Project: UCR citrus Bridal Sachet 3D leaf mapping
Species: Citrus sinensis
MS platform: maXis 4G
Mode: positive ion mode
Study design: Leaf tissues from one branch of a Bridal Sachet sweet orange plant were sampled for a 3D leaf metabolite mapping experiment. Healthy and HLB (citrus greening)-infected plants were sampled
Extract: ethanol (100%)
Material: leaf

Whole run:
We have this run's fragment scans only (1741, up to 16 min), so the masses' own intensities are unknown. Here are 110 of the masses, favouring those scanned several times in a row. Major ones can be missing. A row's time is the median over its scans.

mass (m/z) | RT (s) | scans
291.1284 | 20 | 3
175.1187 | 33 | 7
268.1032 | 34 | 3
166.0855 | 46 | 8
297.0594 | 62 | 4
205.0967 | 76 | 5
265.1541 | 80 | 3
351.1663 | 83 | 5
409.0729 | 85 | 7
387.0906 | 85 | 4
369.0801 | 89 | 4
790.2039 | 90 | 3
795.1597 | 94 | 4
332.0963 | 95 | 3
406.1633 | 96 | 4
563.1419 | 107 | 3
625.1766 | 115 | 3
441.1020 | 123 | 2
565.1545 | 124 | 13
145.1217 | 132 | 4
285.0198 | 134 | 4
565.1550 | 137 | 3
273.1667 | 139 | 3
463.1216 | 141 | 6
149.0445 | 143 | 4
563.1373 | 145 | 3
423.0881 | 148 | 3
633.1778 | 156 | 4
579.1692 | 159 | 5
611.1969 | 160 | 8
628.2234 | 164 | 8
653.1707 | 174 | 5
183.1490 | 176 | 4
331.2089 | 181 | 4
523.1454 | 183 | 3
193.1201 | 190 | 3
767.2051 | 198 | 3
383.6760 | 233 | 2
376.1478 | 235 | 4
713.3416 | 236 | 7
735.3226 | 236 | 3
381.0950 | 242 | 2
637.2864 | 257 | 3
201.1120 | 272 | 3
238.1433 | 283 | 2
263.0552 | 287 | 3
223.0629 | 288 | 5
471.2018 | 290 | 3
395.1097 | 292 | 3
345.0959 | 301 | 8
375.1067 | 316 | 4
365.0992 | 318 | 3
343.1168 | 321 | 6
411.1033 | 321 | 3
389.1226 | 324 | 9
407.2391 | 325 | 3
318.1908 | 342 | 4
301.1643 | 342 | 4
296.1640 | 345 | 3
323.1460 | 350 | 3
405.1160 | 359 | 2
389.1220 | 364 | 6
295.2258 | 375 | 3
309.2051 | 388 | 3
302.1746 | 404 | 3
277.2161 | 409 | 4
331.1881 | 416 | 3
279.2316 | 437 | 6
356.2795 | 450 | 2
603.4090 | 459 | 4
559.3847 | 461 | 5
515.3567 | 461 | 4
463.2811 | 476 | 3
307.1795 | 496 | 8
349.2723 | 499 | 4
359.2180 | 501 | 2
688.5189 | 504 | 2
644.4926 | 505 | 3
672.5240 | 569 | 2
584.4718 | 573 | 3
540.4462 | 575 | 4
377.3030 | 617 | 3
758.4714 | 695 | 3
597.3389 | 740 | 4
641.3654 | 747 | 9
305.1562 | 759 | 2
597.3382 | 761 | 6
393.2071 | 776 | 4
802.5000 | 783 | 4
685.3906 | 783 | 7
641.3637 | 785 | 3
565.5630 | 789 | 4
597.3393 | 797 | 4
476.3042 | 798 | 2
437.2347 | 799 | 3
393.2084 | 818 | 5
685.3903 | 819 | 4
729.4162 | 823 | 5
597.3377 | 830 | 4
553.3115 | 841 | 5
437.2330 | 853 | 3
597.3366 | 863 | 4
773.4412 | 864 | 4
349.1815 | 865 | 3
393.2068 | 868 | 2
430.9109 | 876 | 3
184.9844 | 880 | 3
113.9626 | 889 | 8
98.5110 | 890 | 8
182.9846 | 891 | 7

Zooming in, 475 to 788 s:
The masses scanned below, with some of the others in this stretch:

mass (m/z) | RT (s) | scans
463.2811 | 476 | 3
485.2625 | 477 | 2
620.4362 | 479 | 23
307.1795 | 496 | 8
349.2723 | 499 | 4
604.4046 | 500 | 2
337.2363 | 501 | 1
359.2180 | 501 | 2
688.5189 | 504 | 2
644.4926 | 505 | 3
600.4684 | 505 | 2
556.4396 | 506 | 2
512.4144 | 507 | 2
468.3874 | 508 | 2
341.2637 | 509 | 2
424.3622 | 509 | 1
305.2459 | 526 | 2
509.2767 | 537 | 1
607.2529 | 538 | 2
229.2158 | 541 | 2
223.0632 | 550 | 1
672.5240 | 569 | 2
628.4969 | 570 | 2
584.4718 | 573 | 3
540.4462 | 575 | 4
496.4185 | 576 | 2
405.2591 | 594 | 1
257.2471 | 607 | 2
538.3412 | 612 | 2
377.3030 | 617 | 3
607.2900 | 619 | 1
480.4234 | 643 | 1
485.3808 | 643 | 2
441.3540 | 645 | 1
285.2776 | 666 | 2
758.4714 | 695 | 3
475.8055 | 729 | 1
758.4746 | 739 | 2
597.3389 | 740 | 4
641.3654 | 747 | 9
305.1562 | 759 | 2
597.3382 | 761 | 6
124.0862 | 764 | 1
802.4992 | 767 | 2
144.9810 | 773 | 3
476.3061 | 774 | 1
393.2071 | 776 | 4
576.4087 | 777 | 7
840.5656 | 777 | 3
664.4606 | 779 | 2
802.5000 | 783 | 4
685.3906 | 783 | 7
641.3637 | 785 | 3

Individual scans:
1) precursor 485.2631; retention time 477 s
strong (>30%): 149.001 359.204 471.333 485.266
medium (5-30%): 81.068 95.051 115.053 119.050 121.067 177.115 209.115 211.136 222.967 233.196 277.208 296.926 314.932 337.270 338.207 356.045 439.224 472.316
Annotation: Composition C23H43NaO7P+; not identified further. Another ion of the same compound would help confirm this.

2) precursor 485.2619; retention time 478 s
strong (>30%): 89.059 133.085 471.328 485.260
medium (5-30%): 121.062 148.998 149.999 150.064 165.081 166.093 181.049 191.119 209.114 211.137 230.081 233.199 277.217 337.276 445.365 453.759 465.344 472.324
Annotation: C23H43NaO7P+; most likely C23H43O7P as [M+Na]+. No structure assigned. Confidence 0.91. Class: Glycerophospholipids. Another ion of the same compound would help confirm this.
Peak formulas, by exact mass: 89.059 C4H9O2+; 121.062 C6H10NaO+; 133.085 C6H13O3+; 181.049 C9H9O4+; 209.114 C10H18NaO3+; 277.217 C18H29O2+; 485.260 C23H43NaO7P+ (precursor)

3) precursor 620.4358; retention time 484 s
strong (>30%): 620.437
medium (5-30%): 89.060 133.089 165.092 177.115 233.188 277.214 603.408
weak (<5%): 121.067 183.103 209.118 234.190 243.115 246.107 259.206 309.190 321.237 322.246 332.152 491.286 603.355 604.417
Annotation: Composition C32H62NO10+; not identified further. Confidence 0.98.
Peak formulas, by exact mass: 89.060 C4H9O2+; 209.118 C12H17O3+; 233.188 C16H25O+; 243.115 C19H15+; 259.206 C18H27O+; 277.214 C18H29O2+; 309.190 C14H29O7+; 332.152 C11H26NO10+; 491.286 C24H43O10+ (C8H19N lost); 603.408 C32H59O10+ (NH3 lost); 620.437 C32H62NO10+ (precursor)

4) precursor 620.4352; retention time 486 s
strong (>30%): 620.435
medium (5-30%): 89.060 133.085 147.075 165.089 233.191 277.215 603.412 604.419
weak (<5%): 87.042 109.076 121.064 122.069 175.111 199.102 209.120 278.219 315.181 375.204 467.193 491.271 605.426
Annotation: Composition C32H62NO10+; not identified further. Confidence 0.97.
Peak formulas, by exact mass: 89.060 C4H9O2+; 121.064 C8H9O+; 133.085 C6H13O3+; 165.089 C10H13O2+; 175.111 C12H15O+; 233.191 C16H25O+; 277.215 C18H29O2+; 315.181 C16H27O6+; 603.412 C32H59O10+ (NH3 lost); 620.435 C32H62NO10+ (precursor)

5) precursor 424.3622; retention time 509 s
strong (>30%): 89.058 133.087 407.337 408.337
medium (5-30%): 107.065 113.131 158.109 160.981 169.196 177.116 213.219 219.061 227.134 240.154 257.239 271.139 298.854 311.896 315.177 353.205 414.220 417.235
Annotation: [M+NH4]+ of C22H46O6; a weak lead is Laureth-5, CCCCCCCCCCCCOCCOCCOCCOCCOCCO or something close to it. Confidence 0.52.
Peak formulas, by exact mass: 113.131 C8H17+; 169.196 C12H25+; 213.219 C14H29O+; 407.337 C22H47O6+ (NH3 lost)

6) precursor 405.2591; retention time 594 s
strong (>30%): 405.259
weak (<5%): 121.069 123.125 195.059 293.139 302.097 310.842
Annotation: Best ion formula, uncertain: C22H38NaO5+. Another ion of the same compound would help confirm this.

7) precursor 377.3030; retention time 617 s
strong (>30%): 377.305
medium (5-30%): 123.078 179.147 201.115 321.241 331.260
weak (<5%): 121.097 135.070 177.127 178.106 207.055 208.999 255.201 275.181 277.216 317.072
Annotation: Best ion formula, uncertain: C24H41O3+. A better scan would help confirm this.

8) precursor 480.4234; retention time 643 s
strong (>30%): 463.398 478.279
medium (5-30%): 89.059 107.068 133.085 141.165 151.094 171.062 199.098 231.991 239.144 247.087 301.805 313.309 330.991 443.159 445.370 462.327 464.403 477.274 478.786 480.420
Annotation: C26H58NO6+; most likely C26H54O6 as [M+NH4]+. No structure assigned. A better scan would help confirm this. Confidence 0.92.
Peak formulas, by exact mass: 463.398 C26H55O6+ (NH3 lost); 480.420 C26H58NO6+ (precursor)
Ranked candidates for C26H54O6 [M+NH4]+: 2-[2-[2-[2-(2-hexadecoxyethoxy)ethoxy]ethoxy]ethoxy]ethanol, CCCCCCCCCCCCCCCCOCCOCCOCCOCCOCCO (36%); something else (64%)

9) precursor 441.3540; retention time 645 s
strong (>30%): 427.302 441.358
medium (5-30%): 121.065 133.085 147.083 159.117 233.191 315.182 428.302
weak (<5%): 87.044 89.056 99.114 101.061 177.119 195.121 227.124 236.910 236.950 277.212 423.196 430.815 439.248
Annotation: Low-mass fragments fit 159.117 C12H15+, 87.044 C4H7O2+. No formula scored well. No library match.

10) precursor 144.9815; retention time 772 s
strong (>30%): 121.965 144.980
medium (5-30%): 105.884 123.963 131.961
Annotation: Likely inorganic or metal-containing ion. Confidence 0.80.

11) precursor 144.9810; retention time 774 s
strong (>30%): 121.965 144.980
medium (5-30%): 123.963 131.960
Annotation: Likely inorganic or metal-containing ion. Confidence 0.80.

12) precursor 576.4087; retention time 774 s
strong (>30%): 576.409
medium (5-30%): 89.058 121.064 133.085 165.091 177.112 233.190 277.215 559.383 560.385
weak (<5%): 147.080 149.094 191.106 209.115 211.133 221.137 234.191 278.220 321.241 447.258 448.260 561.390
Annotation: Likely Anapoe-X-114, CC(C)(C)CC(C)(C)c1ccc(OCCOCCOCCOCCOCCOCCOCCOCCO)cc1 (C30H54O9, [M+NH4]+). Confidence 0.74.
Peak formulas, by exact mass: 89.058 C4H9O2+; 121.064 C8H9O+; 133.085 C6H13O3+; 147.080 C10H11O+; 149.094 C10H13O+; 165.091 C10H13O2+; 177.112 C8H17O4+; 191.106 C12H15O2+; 209.115 C12H17O3+; 211.133 C12H19O3+; 221.137 C10H21O5+; 233.190 C16H25O+; 277.215 C18H29O2+; 447.258 C22H39O9+ (C8H19N lost); 559.383 C30H55O9+ (NH3 lost); 576.409 C30H58NO9+ (precursor)
Ranked candidates for C30H54O9 [M+NH4]+: Anapoe-X-114, CC(C)(C)CC(C)(C)c1ccc(OCCOCCOCCOCCOCCOCCOCCOCCO)cc1 (74%); CCCCCCCCc1ccc(OCCOCCOCCOCCOCCOCCOCCOCCO)cc1 (4%); something else (22%)

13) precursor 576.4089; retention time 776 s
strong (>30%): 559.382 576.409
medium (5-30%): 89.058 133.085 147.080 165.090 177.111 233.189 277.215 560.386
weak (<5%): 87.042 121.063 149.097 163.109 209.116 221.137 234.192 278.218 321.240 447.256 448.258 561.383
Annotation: Likely Anapoe-X-114, CC(C)(C)CC(C)(C)c1ccc(OCCOCCOCCOCCOCCOCCOCCOCCO)cc1 (C30H54O9, [M+NH4]+). Confidence 0.74. Class: Benzene and substituted derivatives.
Peak formulas, by exact mass: 87.042 C4H7O2+; 89.058 C4H9O2+; 121.063 C8H9O+; 133.085 C6H13O3+; 147.080 C10H11O+; 149.097 C10H13O+; 165.090 C10H13O2+; 177.111 C8H17O4+; 209.116 C12H17O3+; 221.137 C10H21O5+; 233.189 C16H25O+; 277.215 C18H29O2+; 447.256 C22H39O9+ (C8H19N lost); 559.382 C30H55O9+ (NH3 lost); 576.409 C30H58NO9+ (precursor)
Ranked candidates for C30H54O9 [M+NH4]+: Anapoe-X-114, CC(C)(C)CC(C)(C)c1ccc(OCCOCCOCCOCCOCCOCCOCCOCCO)cc1 (74%); CCCCCCCCc1ccc(OCCOCCOCCOCCOCCOCCOCCOCCO)cc1 (4%); something else (22%)

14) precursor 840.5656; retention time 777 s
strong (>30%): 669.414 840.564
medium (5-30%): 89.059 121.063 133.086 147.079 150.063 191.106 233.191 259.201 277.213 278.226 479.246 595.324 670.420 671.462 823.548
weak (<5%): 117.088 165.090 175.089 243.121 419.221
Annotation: C42H82NO15+; most likely C42H78O15 as [M+NH4]+. No structure assigned. A better scan would help confirm this. Confidence 0.75.
Peak formulas, by exact mass: 89.059 C4H9O2+; 133.086 C6H13O3+; 147.079 C10H11O+; 165.090 C10H13O2+; 191.106 C12H15O2+; 233.191 C16H25O+; 243.121 C12H19O5+; 277.213 C18H29O2+; 419.221 C27H31O4+; 479.246 C22H39O11+; 840.564 C42H82NO15+ (precursor)
Ranked candidates for C42H78O15 [M+NH4]+: Triton X-100.14, CC(C)(C)CC(C)(C)c1ccc(OCCOCCOCCOCCOCCOCCOCCOCCOCCOCCOCCOCCOCCOCCO)cc1 (25%); CCCCCCCCc1ccc(OCCOCCOCCOCCOCCOCCOCCOCCOCCOCCOCCOCCOCCOCCO)cc1 (14%); something else (61%)

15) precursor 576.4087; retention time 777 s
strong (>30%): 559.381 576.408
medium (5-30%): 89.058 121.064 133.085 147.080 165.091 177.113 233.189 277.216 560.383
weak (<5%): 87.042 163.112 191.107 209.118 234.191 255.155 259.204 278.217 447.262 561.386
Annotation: Likely Anapoe-X-114, CC(C)(C)CC(C)(C)c1ccc(OCCOCCOCCOCCOCCOCCOCCOCCO)cc1 (C30H54O9, [M+NH4]+). Confidence 0.74. Class: Benzene and substituted derivatives.
Peak formulas, by exact mass: 89.058 C4H9O2+; 121.064 C8H9O+; 133.085 C6H13O3+; 147.080 C10H11O+; 163.112 C11H15O+; 165.091 C10H13O2+; 191.107 C12H15O2+; 209.118 C12H17O3+; 233.189 C16H25O+; 259.204 C18H27O+; 277.216 C18H29O2+; 559.381 C30H55O9+ (NH3 lost); 576.408 C30H58NO9+ (precursor)
Ranked candidates for C30H54O9 [M+NH4]+: Anapoe-X-114, CC(C)(C)CC(C)(C)c1ccc(OCCOCCOCCOCCOCCOCCOCCOCCO)cc1 (74%); CCCCCCCCc1ccc(OCCOCCOCCOCCOCCOCCOCCOCCO)cc1 (4%); something else (22%)

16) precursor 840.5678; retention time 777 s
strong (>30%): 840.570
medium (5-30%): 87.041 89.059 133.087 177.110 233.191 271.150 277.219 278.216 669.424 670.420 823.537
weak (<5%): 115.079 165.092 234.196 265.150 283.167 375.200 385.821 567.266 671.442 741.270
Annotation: Best ion formula, uncertain: C42H82NO15+. A better scan would help confirm this. Confidence 0.79.
Peak formulas, by exact mass: 89.059 C4H9O2+; 133.087 C6H13O3+; 165.092 C10H13O2+; 177.110 C8H17O4+; 233.191 C16H25O+; 283.167 C19H23O2+; 375.200 C18H31O8+; 823.537 C42H79O15+ (NH3 lost); 840.570 C42H82NO15+ (precursor)

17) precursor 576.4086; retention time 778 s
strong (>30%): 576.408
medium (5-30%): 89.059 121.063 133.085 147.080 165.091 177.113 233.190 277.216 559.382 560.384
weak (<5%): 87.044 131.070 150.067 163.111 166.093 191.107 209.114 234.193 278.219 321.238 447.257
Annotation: Likely Anapoe-X-114, CC(C)(C)CC(C)(C)c1ccc(OCCOCCOCCOCCOCCOCCOCCOCCO)cc1 (C30H54O9, [M+NH4]+). Confidence 0.74. Class: Benzene and substituted derivatives.
Peak formulas, by exact mass: 87.044 C4H7O2+; 89.059 C4H9O2+; 131.070 C6H11O3+; 133.085 C6H13O3+; 147.080 C10H11O+; 163.111 C11H15O+; 165.091 C10H13O2+; 177.113 C8H17O4+; 191.107 C12H15O2+; 233.190 C16H25O+; 277.216 C18H29O2+; 447.257 C22H39O9+ (C8H19N lost); 559.382 C30H55O9+ (NH3 lost); 576.408 C30H58NO9+ (precursor)
Ranked candidates for C30H54O9 [M+NH4]+: Anapoe-X-114, CC(C)(C)CC(C)(C)c1ccc(OCCOCCOCCOCCOCCOCCOCCOCCO)cc1 (74%); CCCCCCCCc1ccc(OCCOCCOCCOCCOCCOCCOCCOCCO)cc1 (4%); something else (22%)

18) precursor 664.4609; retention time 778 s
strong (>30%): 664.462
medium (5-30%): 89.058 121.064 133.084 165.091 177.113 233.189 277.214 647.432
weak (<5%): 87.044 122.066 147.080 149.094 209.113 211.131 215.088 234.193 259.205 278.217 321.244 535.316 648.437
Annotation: Tentatively Oxtoxynol-10, CC(C)(C)CC(C)(C)c1ccc(OCCOCCOCCOCCOCCOCCOCCOCCOCCOCCO)cc1 (C34H62O11, [M+NH4]+). Confidence 0.59. Class: Benzene and substituted derivatives.
Peak formulas, by exact mass: 87.044 C4H7O2+; 89.058 C4H9O2+; 121.064 C8H9O+; 133.084 C6H13O3+; 147.080 C10H11O+; 149.094 C10H13O+; 165.091 C10H13O2+; 177.113 C8H17O4+; 211.131 C12H19O3+; 233.189 C16H25O+; 259.205 C18H27O+; 277.214 C18H29O2+; 647.432 C34H63O11+ (NH3 lost); 664.462 C34H66NO11+ (precursor)
Ranked candidates for C34H62O11 [M+NH4]+: Oxtoxynol-10, CC(C)(C)CC(C)(C)c1ccc(OCCOCCOCCOCCOCCOCCOCCOCCOCCOCCO)cc1 (59%); CCCCCCCCc1ccc(OCCOCCOCCOCCOCCOCCOCCOCCOCCOCCO)cc1 (10%); CCCCCC(C)(C)c1ccc(OCCOCCOCCOCCOCCOCCOCCOCCOCCOCCO)cc1 (4%); something else (27%)

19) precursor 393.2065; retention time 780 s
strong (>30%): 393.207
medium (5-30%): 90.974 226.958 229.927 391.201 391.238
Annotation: Best ion formula, uncertain: C16H34NaO9+. A better scan would help confirm this.

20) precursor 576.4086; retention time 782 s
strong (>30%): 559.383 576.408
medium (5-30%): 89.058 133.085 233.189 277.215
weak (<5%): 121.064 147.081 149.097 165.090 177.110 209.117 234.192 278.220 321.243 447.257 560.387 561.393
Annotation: Likely Anapoe-X-114, CC(C)(C)CC(C)(C)c1ccc(OCCOCCOCCOCCOCCOCCOCCOCCO)cc1 (C30H54O9, [M+NH4]+). Confidence 0.75.
Peak formulas, by exact mass: 89.058 C4H9O2+; 121.064 C8H9O+; 133.085 C6H13O3+; 147.081 C10H11O+; 149.097 C10H13O+; 165.090 C10H13O2+; 177.110 C8H17O4+; 209.117 C12H17O3+; 233.189 C16H25O+; 277.215 C18H29O2+; 447.257 C22H39O9+ (C8H19N lost); 559.383 C30H55O9+ (NH3 lost); 576.408 C30H58NO9+ (precursor)
Ranked candidates for C30H54O9 [M+NH4]+: Anapoe-X-114, CC(C)(C)CC(C)(C)c1ccc(OCCOCCOCCOCCOCCOCCOCCOCCO)cc1 (75%); CCCCCCCCc1ccc(OCCOCCOCCOCCOCCOCCOCCOCCO)cc1 (4%); something else (21%)

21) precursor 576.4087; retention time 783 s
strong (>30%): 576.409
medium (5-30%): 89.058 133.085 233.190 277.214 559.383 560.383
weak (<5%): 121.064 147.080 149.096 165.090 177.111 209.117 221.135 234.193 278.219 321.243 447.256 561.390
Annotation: Likely Anapoe-X-114, CC(C)(C)CC(C)(C)c1ccc(OCCOCCOCCOCCOCCOCCOCCOCCO)cc1 (C30H54O9, [M+NH4]+). Confidence 0.74. Class: Benzene and substituted derivatives.
Peak formulas, by exact mass: 89.058 C4H9O2+; 121.064 C8H9O+; 133.085 C6H13O3+; 147.080 C10H11O+; 149.096 C10H13O+; 165.090 C10H13O2+; 177.111 C8H17O4+; 209.117 C12H17O3+; 233.190 C16H25O+; 277.214 C18H29O2+; 447.256 C22H39O9+ (C8H19N lost); 559.383 C30H55O9+ (NH3 lost); 576.409 C30H58NO9+ (precursor)
Ranked candidates for C30H54O9 [M+NH4]+: Anapoe-X-114, CC(C)(C)CC(C)(C)c1ccc(OCCOCCOCCOCCOCCOCCOCCOCCO)cc1 (74%); CCCCCCCCc1ccc(OCCOCCOCCOCCOCCOCCOCCOCCO)cc1 (4%); something else (22%)

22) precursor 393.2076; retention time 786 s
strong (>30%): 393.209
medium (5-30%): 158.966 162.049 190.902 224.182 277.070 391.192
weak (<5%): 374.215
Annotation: Composition C16H34NaO9+; not identified further. Another ion of the same compound would help confirm this.

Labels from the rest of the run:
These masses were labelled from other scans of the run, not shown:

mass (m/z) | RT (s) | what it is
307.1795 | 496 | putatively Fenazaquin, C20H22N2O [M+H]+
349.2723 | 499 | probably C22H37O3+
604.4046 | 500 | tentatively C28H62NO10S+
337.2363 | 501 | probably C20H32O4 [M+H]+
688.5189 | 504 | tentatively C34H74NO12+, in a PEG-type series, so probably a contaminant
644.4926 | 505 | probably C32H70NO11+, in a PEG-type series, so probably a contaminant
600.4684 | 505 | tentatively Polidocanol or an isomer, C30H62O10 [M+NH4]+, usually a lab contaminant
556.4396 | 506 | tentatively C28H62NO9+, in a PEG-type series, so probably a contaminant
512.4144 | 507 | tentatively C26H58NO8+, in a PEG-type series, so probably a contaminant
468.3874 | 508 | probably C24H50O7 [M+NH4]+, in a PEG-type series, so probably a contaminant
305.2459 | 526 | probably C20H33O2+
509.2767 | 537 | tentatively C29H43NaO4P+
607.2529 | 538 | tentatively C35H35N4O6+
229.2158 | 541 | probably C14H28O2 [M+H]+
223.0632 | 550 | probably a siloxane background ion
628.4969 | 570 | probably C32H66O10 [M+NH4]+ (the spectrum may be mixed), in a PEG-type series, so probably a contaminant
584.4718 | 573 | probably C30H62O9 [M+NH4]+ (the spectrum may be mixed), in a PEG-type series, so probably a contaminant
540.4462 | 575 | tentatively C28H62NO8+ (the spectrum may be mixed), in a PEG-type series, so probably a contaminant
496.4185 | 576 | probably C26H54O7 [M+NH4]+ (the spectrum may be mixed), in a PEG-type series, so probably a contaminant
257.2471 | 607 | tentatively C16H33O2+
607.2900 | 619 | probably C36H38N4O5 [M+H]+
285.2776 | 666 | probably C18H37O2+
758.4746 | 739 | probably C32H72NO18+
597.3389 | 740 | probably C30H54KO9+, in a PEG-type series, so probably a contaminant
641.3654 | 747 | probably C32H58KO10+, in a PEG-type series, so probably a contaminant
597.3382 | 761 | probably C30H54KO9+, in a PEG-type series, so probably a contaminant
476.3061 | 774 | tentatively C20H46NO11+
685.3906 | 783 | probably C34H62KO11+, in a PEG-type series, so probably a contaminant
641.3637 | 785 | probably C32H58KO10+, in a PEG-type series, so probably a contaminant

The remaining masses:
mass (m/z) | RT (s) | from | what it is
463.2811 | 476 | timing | probably [M+H]+ of the molecule that gives 485.2625 (C23H43O7P)
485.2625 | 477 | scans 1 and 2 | probably C23H43O7P [M+Na]+
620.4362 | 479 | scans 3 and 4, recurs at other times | C32H62NO10+ (perhaps background, or a peak's tail)
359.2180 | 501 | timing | probably [M+Na]+ of the molecule that gives 337.2363 (C20H32O4)
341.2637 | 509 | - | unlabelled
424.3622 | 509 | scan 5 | tentatively Laureth-5 or an isomer, C22H46O6 [M+NH4]+, usually a lab contaminant
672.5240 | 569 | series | likely a PEG-type polymer or detergent, in a series 44.026 Da apart in neutral mass
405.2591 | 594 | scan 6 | tentatively C22H38NaO5+
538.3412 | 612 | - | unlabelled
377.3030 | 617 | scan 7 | tentatively C24H41O3+
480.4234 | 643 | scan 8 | probably C26H54O6 [M+NH4]+
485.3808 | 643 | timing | probably [M+Na]+ of the molecule that gives 480.4234 (C26H54O6)
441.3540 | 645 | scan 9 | unlabelled
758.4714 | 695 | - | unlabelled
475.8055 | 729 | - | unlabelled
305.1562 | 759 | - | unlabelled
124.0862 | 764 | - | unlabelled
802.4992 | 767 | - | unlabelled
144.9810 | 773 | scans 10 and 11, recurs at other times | probably an inorganic or metal-containing ion (perhaps background, or a peak's tail)
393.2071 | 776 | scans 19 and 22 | tentatively C16H34NaO9+
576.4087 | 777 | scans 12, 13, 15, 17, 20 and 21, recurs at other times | likely Anapoe-X-114, C30H54O9 [M+NH4]+, usually a lab contaminant (perhaps background, or a peak's tail)
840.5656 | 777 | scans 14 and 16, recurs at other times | probably C42H78O15 [M+NH4]+ (perhaps background, or a peak's tail)
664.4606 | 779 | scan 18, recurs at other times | tentatively Oxtoxynol-10, C34H62O11 [M+NH4]+, usually a lab contaminant (perhaps background, or a peak's tail)
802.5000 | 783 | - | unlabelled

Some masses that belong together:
- At 477 s, 2 masses probably come from one molecule, C23H43O7P: 485.2625 [M+Na]+ and 463.2811 [M+H]+.
- At 501 s, 2 masses probably come from one molecule, C20H32O4: 337.2363 [M+H]+ and 359.2180 [M+Na]+.
- At 643 s, 2 masses probably come from one molecule, C26H54O6: 480.4234 [M+NH4]+ and 485.3808 [M+Na]+.